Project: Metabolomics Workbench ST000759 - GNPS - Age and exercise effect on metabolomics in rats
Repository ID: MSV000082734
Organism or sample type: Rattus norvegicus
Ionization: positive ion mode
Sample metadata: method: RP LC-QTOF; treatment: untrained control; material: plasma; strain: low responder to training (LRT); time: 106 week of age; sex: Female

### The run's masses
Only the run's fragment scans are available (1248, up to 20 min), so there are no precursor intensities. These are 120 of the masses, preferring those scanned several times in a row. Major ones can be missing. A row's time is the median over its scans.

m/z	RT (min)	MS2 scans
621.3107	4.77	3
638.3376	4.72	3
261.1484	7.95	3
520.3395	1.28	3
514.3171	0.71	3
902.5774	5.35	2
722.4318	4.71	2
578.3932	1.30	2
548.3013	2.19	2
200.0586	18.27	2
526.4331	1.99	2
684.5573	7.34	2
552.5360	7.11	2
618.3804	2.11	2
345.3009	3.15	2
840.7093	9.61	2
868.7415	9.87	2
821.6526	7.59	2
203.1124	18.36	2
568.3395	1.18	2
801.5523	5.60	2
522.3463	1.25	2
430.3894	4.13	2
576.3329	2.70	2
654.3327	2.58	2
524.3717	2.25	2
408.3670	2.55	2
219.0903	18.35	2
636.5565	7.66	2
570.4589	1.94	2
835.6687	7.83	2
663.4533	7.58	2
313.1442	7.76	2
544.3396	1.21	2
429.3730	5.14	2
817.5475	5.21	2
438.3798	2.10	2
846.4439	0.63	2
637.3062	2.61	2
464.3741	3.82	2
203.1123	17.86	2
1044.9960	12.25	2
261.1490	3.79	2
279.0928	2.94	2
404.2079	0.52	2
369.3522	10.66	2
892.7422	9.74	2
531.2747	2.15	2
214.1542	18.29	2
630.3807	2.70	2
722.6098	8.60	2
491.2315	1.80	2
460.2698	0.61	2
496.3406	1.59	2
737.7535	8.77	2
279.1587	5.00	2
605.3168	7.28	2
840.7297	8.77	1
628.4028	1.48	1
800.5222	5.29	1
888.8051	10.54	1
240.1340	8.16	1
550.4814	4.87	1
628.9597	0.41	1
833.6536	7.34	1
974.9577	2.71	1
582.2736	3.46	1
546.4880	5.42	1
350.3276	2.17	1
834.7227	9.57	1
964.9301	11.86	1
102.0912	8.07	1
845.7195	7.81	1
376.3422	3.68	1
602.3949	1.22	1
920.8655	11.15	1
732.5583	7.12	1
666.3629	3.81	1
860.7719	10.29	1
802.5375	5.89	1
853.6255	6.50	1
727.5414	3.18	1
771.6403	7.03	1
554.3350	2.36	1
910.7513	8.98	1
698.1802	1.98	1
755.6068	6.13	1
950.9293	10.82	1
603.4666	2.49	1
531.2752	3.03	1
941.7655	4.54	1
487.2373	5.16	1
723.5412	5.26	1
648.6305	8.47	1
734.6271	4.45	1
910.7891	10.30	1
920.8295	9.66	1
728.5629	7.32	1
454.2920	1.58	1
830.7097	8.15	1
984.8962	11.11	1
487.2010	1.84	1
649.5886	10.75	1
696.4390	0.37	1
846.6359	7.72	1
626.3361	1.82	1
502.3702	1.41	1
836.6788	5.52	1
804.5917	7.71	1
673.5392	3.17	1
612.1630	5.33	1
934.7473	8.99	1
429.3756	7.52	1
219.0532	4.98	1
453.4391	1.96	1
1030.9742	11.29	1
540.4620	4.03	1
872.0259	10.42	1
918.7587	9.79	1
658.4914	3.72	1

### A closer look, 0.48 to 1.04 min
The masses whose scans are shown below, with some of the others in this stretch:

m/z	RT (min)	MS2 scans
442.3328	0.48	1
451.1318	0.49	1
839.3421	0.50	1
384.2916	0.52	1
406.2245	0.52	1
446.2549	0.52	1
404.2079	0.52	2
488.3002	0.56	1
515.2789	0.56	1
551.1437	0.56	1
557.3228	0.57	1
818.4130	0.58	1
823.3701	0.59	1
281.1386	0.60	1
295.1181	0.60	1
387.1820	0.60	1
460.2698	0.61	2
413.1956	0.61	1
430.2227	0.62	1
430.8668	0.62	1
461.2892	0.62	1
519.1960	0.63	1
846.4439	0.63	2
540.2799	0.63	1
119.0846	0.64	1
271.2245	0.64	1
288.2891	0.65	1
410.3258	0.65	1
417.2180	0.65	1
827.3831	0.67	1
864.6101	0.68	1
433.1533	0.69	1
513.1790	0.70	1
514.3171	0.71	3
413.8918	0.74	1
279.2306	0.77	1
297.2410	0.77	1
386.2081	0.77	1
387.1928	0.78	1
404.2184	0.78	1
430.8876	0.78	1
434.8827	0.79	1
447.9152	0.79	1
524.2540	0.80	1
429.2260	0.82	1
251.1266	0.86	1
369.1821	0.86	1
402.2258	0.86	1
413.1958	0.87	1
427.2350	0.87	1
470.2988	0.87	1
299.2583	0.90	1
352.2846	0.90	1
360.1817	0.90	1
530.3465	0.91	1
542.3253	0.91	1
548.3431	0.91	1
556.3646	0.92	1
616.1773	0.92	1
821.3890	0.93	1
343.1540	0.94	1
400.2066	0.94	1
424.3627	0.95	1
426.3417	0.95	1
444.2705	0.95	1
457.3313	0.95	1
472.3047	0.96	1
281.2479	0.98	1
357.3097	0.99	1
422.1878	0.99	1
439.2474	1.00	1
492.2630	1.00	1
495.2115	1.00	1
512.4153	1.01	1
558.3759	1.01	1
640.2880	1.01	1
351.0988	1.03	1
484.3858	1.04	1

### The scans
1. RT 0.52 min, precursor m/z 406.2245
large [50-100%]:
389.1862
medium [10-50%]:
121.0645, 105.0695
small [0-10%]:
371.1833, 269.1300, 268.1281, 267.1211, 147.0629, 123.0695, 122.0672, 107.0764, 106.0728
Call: Low-mass fragments fit 105.0695 C8H9+.

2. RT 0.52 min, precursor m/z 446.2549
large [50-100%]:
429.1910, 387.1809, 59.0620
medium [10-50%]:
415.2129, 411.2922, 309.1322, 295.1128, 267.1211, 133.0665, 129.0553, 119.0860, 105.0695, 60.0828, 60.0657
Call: Losses from the precursor: CH5N to 415.2129, C3H9N to 387.1809. Low-mass fragments fit 129.0553 C6H9O3+, 119.0860 C9H11+, 105.0695 C8H9+.

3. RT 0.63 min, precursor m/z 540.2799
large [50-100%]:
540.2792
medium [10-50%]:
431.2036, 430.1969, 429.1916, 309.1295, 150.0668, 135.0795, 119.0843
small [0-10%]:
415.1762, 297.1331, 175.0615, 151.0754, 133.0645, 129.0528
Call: No confident match or formula.

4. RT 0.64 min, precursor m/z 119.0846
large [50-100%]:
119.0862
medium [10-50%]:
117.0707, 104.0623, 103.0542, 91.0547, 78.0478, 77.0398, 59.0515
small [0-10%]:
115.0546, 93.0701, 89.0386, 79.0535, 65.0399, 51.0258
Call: Low-mass fragments fit 117.0707 C9H9+, 103.0542 C8H7+, 93.0701 C7H9+, 91.0547 C7H7+, 89.0386 C7H5+, 79.0535 C6H7+.

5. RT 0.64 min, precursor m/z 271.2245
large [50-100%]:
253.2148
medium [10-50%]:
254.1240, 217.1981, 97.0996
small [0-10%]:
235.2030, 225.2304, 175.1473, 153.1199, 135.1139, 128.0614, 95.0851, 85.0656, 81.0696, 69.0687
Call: Losses from the precursor: H2O to 253.2148. Low-mass fragments fit 81.0696 C6H9+.

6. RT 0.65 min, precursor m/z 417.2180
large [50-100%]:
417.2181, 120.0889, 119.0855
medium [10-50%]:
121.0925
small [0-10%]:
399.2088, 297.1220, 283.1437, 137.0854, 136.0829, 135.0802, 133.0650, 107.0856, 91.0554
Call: Tentative formulas, best first: C26H29N2O3+ 0.67; C18H33N4O5S+ 0.17. If right, neutral C26H28N2O3, [M+H]+. Assuming C26H29N2O3+: assigned ions: 135.0802 C9H11O+, 119.0855 C9H11+.

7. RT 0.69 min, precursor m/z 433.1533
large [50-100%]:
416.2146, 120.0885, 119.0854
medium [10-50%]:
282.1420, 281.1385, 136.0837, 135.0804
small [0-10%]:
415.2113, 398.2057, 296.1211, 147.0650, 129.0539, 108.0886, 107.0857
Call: Low-mass fragments fit 119.0854 C9H11+, 107.0857 C8H11+.

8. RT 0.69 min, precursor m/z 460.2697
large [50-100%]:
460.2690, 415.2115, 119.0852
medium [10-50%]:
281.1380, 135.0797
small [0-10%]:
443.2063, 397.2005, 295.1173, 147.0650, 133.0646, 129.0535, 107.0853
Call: Best ion formula, uncertain: C26H38NO6+. Confidence 0.59.
Peaks: 107.0853 C8H11+; 119.0852 C9H11+; 135.0797 C9H11O+; 281.1380 C15H21O5+; 415.2115 C24H31O6+ (C2H7N lost); 460.2690 C26H38NO6+ (precursor)

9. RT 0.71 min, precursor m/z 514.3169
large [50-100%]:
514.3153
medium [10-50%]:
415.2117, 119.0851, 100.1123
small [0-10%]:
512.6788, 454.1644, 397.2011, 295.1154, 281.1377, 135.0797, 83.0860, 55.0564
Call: Tentative formulas, best first: C30H44NO6+ 0.62. Assuming C30H44NO6+: peaks explained: 415.2117 C24H31O6+, 281.1377 C15H21O5+, 135.0797 C9H11O+, 119.0851 C9H11+, 100.1123 C6H14N+, 83.0860 C6H11+.

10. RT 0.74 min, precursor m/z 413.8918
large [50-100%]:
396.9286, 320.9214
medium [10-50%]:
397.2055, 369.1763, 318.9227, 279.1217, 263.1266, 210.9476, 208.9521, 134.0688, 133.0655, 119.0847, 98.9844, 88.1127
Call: Low-mass fragments fit 88.1127 C5H14N+.

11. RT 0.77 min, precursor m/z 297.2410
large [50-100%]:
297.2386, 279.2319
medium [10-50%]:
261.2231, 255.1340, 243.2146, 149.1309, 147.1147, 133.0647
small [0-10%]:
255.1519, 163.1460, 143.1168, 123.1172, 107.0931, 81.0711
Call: Low-mass fragments fit 123.1172 C9H15+.

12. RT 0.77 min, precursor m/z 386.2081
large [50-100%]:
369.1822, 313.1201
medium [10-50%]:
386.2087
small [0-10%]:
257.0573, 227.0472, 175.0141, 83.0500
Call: Best ion formula, uncertain: C19H33NO5P+. Confidence 0.57.
Peaks: 83.0500 C5H7O+; 257.0573 C11H14O5P+; 313.1201 C15H22O5P+ (C4H11N lost); 369.1822 C19H30O5P+ (NH3 lost); 386.2087 C19H33NO5P+ (precursor)

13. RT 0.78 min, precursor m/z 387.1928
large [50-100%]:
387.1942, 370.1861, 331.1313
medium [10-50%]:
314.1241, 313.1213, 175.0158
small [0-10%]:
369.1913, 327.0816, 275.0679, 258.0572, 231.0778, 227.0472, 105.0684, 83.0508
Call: Best ion formula, uncertain: C21H27N2O5+. A better scan would help confirm this.

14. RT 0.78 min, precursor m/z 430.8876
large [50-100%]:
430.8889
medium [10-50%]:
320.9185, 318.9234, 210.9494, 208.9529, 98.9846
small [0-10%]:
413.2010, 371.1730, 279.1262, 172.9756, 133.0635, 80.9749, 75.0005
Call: Reads as inorganic or metal-containing ion. Confidence 0.80.

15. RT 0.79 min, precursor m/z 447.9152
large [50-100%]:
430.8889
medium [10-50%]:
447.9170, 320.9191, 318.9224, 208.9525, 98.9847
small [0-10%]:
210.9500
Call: Reads as inorganic or metal-containing ion. Confidence 0.80.

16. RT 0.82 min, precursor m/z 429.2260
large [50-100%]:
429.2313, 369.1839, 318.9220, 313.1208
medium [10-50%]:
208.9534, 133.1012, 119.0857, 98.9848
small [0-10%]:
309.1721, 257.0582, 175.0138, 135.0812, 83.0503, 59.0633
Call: Low-mass fragments fit 135.0812 C9H11O+, 133.1012 C10H13+, 119.0857 C9H11+.

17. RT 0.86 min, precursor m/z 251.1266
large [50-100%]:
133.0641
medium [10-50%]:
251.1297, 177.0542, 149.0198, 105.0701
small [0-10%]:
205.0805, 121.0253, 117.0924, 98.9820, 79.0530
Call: Low-mass fragments fit 105.0701 C8H9+.

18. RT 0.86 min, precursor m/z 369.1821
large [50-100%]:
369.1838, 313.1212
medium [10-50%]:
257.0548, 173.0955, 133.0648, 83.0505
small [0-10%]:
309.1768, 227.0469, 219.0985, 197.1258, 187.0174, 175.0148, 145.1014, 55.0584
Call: Best ion formula, uncertain: C21H25N2O4+. A better scan would help confirm this.

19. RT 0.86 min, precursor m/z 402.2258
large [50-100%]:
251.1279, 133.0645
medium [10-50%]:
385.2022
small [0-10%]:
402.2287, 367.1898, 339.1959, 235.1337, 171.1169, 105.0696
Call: Best ion formula, uncertain: C23H32NO5+. Confidence 0.67.
Peaks: 133.0645 C9H9O+; 251.1279 C14H19O4+; 385.2022 C23H29O5+ (NH3 lost); 402.2287 C23H32NO5+ (precursor)

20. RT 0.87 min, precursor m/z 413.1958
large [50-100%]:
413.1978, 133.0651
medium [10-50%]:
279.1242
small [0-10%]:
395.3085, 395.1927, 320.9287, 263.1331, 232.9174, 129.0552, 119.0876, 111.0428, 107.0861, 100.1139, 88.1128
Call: Low-mass fragments fit 129.0552 C6H9O3+, 107.0861 C8H11+, 88.1128 C5H14N+.

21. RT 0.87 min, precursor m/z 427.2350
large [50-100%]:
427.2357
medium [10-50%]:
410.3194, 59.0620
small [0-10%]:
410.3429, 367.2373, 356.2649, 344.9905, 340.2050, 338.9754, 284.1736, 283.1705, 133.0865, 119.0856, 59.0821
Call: Low-mass fragments fit 133.0865 C6H13O3+, 119.0856 C9H11+.

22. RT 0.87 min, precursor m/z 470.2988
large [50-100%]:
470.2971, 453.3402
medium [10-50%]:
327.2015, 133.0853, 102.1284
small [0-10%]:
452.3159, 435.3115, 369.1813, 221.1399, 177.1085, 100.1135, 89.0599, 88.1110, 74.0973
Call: Best ion formula, uncertain: C22H40N5O6+. The call may need more than this one scan. Confidence 0.51.
Peaks: 74.0973 C4H12N+; 102.1284 C6H16N+; 327.2015 C15H27N4O4+; 470.2971 C22H40N5O6+ (precursor)

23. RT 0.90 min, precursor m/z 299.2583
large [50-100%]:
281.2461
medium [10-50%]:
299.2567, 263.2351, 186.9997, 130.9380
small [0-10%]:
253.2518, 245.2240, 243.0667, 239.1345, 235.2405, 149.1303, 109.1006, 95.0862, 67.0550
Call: Likely formula C18H34O3 ([M+H]+, ion C18H35O3+). A better scan would help confirm this. Confidence 0.77.
Chance of each structure for C18H34O3 [M+H]+: 10-Oxooctadecanoic acid, CCCCCCCCC(=O)CCCCCCCCC(=O)O, p=12%; 12-Oxooctadecanoic acid, CCCCCCC(=O)CCCCCCCCCCC(=O)O, p=6%; 4-Oxooctadecanoic acid, CCCCCCCCCCCCCCC(=O)CCC(=O)O, p=3%; other, p=79%
Peaks: 67.0550 C5H7+; 95.0862 C7H11+; 109.1006 C8H13+; 253.2518 C17H33O+ (CH2O2 lost); 281.2461 C18H33O2+ (H2O lost); 299.2567 C18H35O3+ (precursor)

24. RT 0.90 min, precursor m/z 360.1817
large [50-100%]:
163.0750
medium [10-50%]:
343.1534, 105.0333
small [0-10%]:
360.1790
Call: [M+NH4]+ of C20H22O5; a weak lead is Di(propylene glycol) dibenzoate, CC(COCC(C)OC(=O)c1ccccc1)OC(=O)c1ccccc1 or something close to it. Confidence 0.58.
Chance of each structure for C20H22O5 [M+NH4]+: Di(propylene glycol) dibenzoate, CC(COCC(C)OC(=O)c1ccccc1)OC(=O)c1ccccc1, p=40%; 3-(3-benzoyloxypropoxy)propyl benzoate, O=C(OCCCOCCCOC(=O)c1ccccc1)c1ccccc1, p=8%; 2-(2-benzoyloxypropoxy)propyl benzoate, CC(COC(=O)c1ccccc1)OCC(C)OC(=O)c1ccccc1, p=4%; 2-(1-benzoyloxypropan-2-yloxy)propyl benzoate, CC(COC(=O)c1ccccc1)OC(C)COC(=O)c1ccccc1, p=3%; other, p=45%
Peaks: 105.0333 C7H5O+; 163.0750 C10H11O2+; 343.1534 C20H23O5+ (NH3 lost); 360.1790 C20H26NO5+ (precursor)

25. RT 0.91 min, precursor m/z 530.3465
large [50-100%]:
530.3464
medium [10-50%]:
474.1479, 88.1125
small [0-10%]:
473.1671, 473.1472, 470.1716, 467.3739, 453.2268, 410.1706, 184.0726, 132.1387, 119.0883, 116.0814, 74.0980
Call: Low-mass fragments fit 132.1387 C7H18NO+, 88.1125 C5H14N+.

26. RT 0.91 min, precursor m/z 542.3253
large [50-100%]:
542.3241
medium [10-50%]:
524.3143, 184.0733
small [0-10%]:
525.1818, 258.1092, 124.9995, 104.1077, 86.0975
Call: Level 3: LPC 20:5 | C28H48NO7P | [M+H]+.
Peaks: 104.1077 C5H14NO+; 124.9995 C2H6O4P+; 184.0733 C5H15NO4P+; 524.3143 C28H47NO6P+ (H2O lost); 542.3241 C28H49NO7P+ (precursor)

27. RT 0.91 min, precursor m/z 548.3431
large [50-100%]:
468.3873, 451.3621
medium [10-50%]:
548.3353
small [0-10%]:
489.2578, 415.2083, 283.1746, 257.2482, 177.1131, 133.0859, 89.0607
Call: Best ion formula, uncertain: C24H54NO10S+.

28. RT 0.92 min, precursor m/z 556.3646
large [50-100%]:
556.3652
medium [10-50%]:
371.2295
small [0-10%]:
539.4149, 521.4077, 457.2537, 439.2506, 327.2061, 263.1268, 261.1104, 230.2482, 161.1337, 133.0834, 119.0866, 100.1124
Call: Low-mass fragments fit 119.0866 C9H11+, 100.1124 C6H14N+.

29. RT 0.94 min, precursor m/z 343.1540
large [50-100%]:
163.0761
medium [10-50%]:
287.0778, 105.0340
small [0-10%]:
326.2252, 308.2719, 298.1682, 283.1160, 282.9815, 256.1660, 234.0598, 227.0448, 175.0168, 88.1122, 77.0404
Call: Elutes with scan 24, and the two masses fit one molecule, C20H22O5, as [M+NH4]+ there and [M+H]+ here. [M+H]+ of C20H22O5; best candidate, uncertain: Di(propylene glycol) dibenzoate, CC(COCC(C)OC(=O)c1ccccc1)OC(=O)c1ccccc1. A better scan would help confirm this. Confidence 0.56.
Chance of each structure for C20H22O5 [M+H]+: Di(propylene glycol) dibenzoate, CC(COCC(C)OC(=O)c1ccccc1)OC(=O)c1ccccc1, p=56%; 3-(3-benzoyloxypropoxy)propyl benzoate, O=C(OCCCOCCCOC(=O)c1ccccc1)c1ccccc1, p=4%; 2-(2-benzoyloxypropoxy)propyl benzoate, CC(COC(=O)c1ccccc1)OCC(C)OC(=O)c1ccccc1, p=3%; other, p=37%
Peaks: 105.0340 C7H5O+; 163.0761 C10H11O2+

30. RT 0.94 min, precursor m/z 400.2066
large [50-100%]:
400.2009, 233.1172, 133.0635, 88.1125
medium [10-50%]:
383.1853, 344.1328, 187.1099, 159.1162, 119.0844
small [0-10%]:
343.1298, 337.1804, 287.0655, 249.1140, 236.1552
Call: Low-mass fragments fit 159.1162 C12H15+, 88.1125 C5H14N+. Tentative formulas, best first: C22H30N3O2S+ 0.20.

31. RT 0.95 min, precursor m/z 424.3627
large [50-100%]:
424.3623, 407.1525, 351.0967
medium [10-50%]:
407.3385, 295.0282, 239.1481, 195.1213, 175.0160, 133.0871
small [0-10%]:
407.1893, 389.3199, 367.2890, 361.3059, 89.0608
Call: Best ion formula, uncertain: C22H50NO6+.

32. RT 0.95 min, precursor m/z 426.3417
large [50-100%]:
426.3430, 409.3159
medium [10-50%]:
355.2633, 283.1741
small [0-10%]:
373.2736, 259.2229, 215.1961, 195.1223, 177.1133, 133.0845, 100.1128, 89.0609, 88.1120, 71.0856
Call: Likely formula C21H44O7 ([M+NH4]+, ion C21H48NO7+). Confidence 0.87. Likely class: Organooxygen compounds.
Chance of each structure for C21H44O7 [M+NH4]+: CCCCCCCCCOCCOCCOCCOCCOCCOCCO, p=45%; other, p=55%
Peaks: 71.0856 C5H11+; 177.1133 C8H17O4+; 195.1223 C8H19O5+; 283.1741 C12H27O7+; 409.3159 C21H45O7+ (NH3 lost); 426.3430 C21H48NO7+ (precursor)

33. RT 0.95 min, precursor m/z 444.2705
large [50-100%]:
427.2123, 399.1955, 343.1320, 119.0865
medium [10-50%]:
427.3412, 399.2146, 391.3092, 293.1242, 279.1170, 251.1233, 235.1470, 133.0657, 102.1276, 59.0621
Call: Low-mass fragments fit 119.0865 C9H11+, 102.1276 C6H16N+.

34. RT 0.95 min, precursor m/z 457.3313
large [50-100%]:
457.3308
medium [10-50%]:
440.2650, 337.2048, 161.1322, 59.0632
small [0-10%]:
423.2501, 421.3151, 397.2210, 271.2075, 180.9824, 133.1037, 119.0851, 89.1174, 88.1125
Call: Best ion formula, uncertain: C29H45O4+. Another ion of the same compound would help confirm this.

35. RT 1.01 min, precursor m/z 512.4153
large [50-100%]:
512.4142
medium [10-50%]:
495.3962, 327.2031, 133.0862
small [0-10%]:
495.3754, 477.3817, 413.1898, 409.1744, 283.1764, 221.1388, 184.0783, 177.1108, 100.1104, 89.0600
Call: Likely formula C26H54O8 ([M+NH4]+, ion C26H58NO8+). Confidence 0.94. Likely class: Organooxygen compounds.
Chance of each structure for C26H54O8 [M+NH4]+: Dodecylheptaglycol, CCCCCCCCCCCCOCCOCCOCCOCCOCCOCCOCCO, p=14%; CCCCCCCCCCC(C)OCCOCCOCCOCCOCCOCCOCCO (in silico), p=7%; CCCCCCCC(CCCC)OCCOCCOCCOCCOCCOCCOCCO, p=6%; other, p=73%
Peaks: 89.0600 C4H9O2+; 133.0862 C6H13O3+; 221.1388 C10H21O5+; 283.1764 C12H27O7+; 327.2031 C14H31O8+; 477.3817 C26H53O7+ (H2O + NH3 lost); 512.4142 C26H58NO8+ (precursor)

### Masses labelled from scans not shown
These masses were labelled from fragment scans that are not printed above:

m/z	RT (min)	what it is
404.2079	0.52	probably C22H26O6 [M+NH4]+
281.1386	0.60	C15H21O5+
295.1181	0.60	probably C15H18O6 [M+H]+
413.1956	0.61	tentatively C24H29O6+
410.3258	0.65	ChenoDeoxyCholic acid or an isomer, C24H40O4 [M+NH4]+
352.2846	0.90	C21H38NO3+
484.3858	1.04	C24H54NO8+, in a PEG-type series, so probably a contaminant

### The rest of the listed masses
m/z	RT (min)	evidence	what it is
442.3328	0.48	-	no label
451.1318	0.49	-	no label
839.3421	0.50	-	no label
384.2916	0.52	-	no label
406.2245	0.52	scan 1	no label
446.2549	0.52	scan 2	no label
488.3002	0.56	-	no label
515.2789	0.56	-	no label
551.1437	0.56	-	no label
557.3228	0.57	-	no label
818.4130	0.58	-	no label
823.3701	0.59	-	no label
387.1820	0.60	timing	probably [M+H]+ of the molecule that gives 404.2079 (C22H26O6)
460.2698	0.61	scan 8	tentatively C26H38NO6+
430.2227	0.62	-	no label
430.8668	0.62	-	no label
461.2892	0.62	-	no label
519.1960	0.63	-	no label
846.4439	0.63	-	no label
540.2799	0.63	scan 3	no label
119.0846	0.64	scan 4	no label
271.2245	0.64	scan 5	no label
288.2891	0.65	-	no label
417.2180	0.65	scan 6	no label
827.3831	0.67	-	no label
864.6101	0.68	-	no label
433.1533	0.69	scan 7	no label
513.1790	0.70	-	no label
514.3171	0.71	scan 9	no label
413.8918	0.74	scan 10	no label
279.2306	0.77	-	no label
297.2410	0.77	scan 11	no label
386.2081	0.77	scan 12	tentatively C19H33NO5P+
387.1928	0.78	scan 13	tentatively C21H27N2O5+
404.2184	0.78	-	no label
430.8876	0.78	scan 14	probably an inorganic or metal-containing ion
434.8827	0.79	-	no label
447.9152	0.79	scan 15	probably an inorganic or metal-containing ion
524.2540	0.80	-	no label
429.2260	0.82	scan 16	no label
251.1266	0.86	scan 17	no label
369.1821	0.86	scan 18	tentatively C21H25N2O4+
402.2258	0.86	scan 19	tentatively C23H32NO5+
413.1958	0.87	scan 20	no label
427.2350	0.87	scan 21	no label
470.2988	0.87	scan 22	tentatively C22H40N5O6+
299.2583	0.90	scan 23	probably C18H34O3 [M+H]+
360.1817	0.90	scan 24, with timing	probably [M+NH4]+ of the molecule that gives 343.1540 (tentatively Di(propylene glycol) dibenzoate), usually a lab contaminant
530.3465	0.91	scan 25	no label
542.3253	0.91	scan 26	LPC 20:5, C28H48NO7P [M+H]+
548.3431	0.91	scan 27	tentatively C24H54NO10S+
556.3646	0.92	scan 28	no label
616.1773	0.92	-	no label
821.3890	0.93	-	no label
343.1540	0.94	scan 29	tentatively Di(propylene glycol) dibenzoate, C20H22O5 [M+H]+, usually a lab contaminant
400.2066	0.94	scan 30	no label
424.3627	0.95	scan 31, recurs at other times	tentatively C22H50NO6+ (perhaps background, or a peak's tail)
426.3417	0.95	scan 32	probably C21H44O7 [M+NH4]+
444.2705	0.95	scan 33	no label
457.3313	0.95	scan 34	tentatively C29H45O4+
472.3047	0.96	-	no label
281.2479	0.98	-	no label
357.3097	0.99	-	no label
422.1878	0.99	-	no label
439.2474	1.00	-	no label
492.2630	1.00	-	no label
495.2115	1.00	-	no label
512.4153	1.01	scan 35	probably C26H54O8 [M+NH4]+
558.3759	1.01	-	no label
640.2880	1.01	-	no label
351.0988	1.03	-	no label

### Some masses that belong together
- At 0.52 min, 2 masses probably come from one molecule, C22H26O6: 404.2079 [M+NH4]+ and 387.1820 [M+H]+.
- At 0.94 min, 2 masses probably come from one molecule, tentatively Di(propylene glycol) dibenzoate (C20H22O5), usually a lab contaminant: 343.1540 [M+H]+ and 360.1817 [M+NH4]+.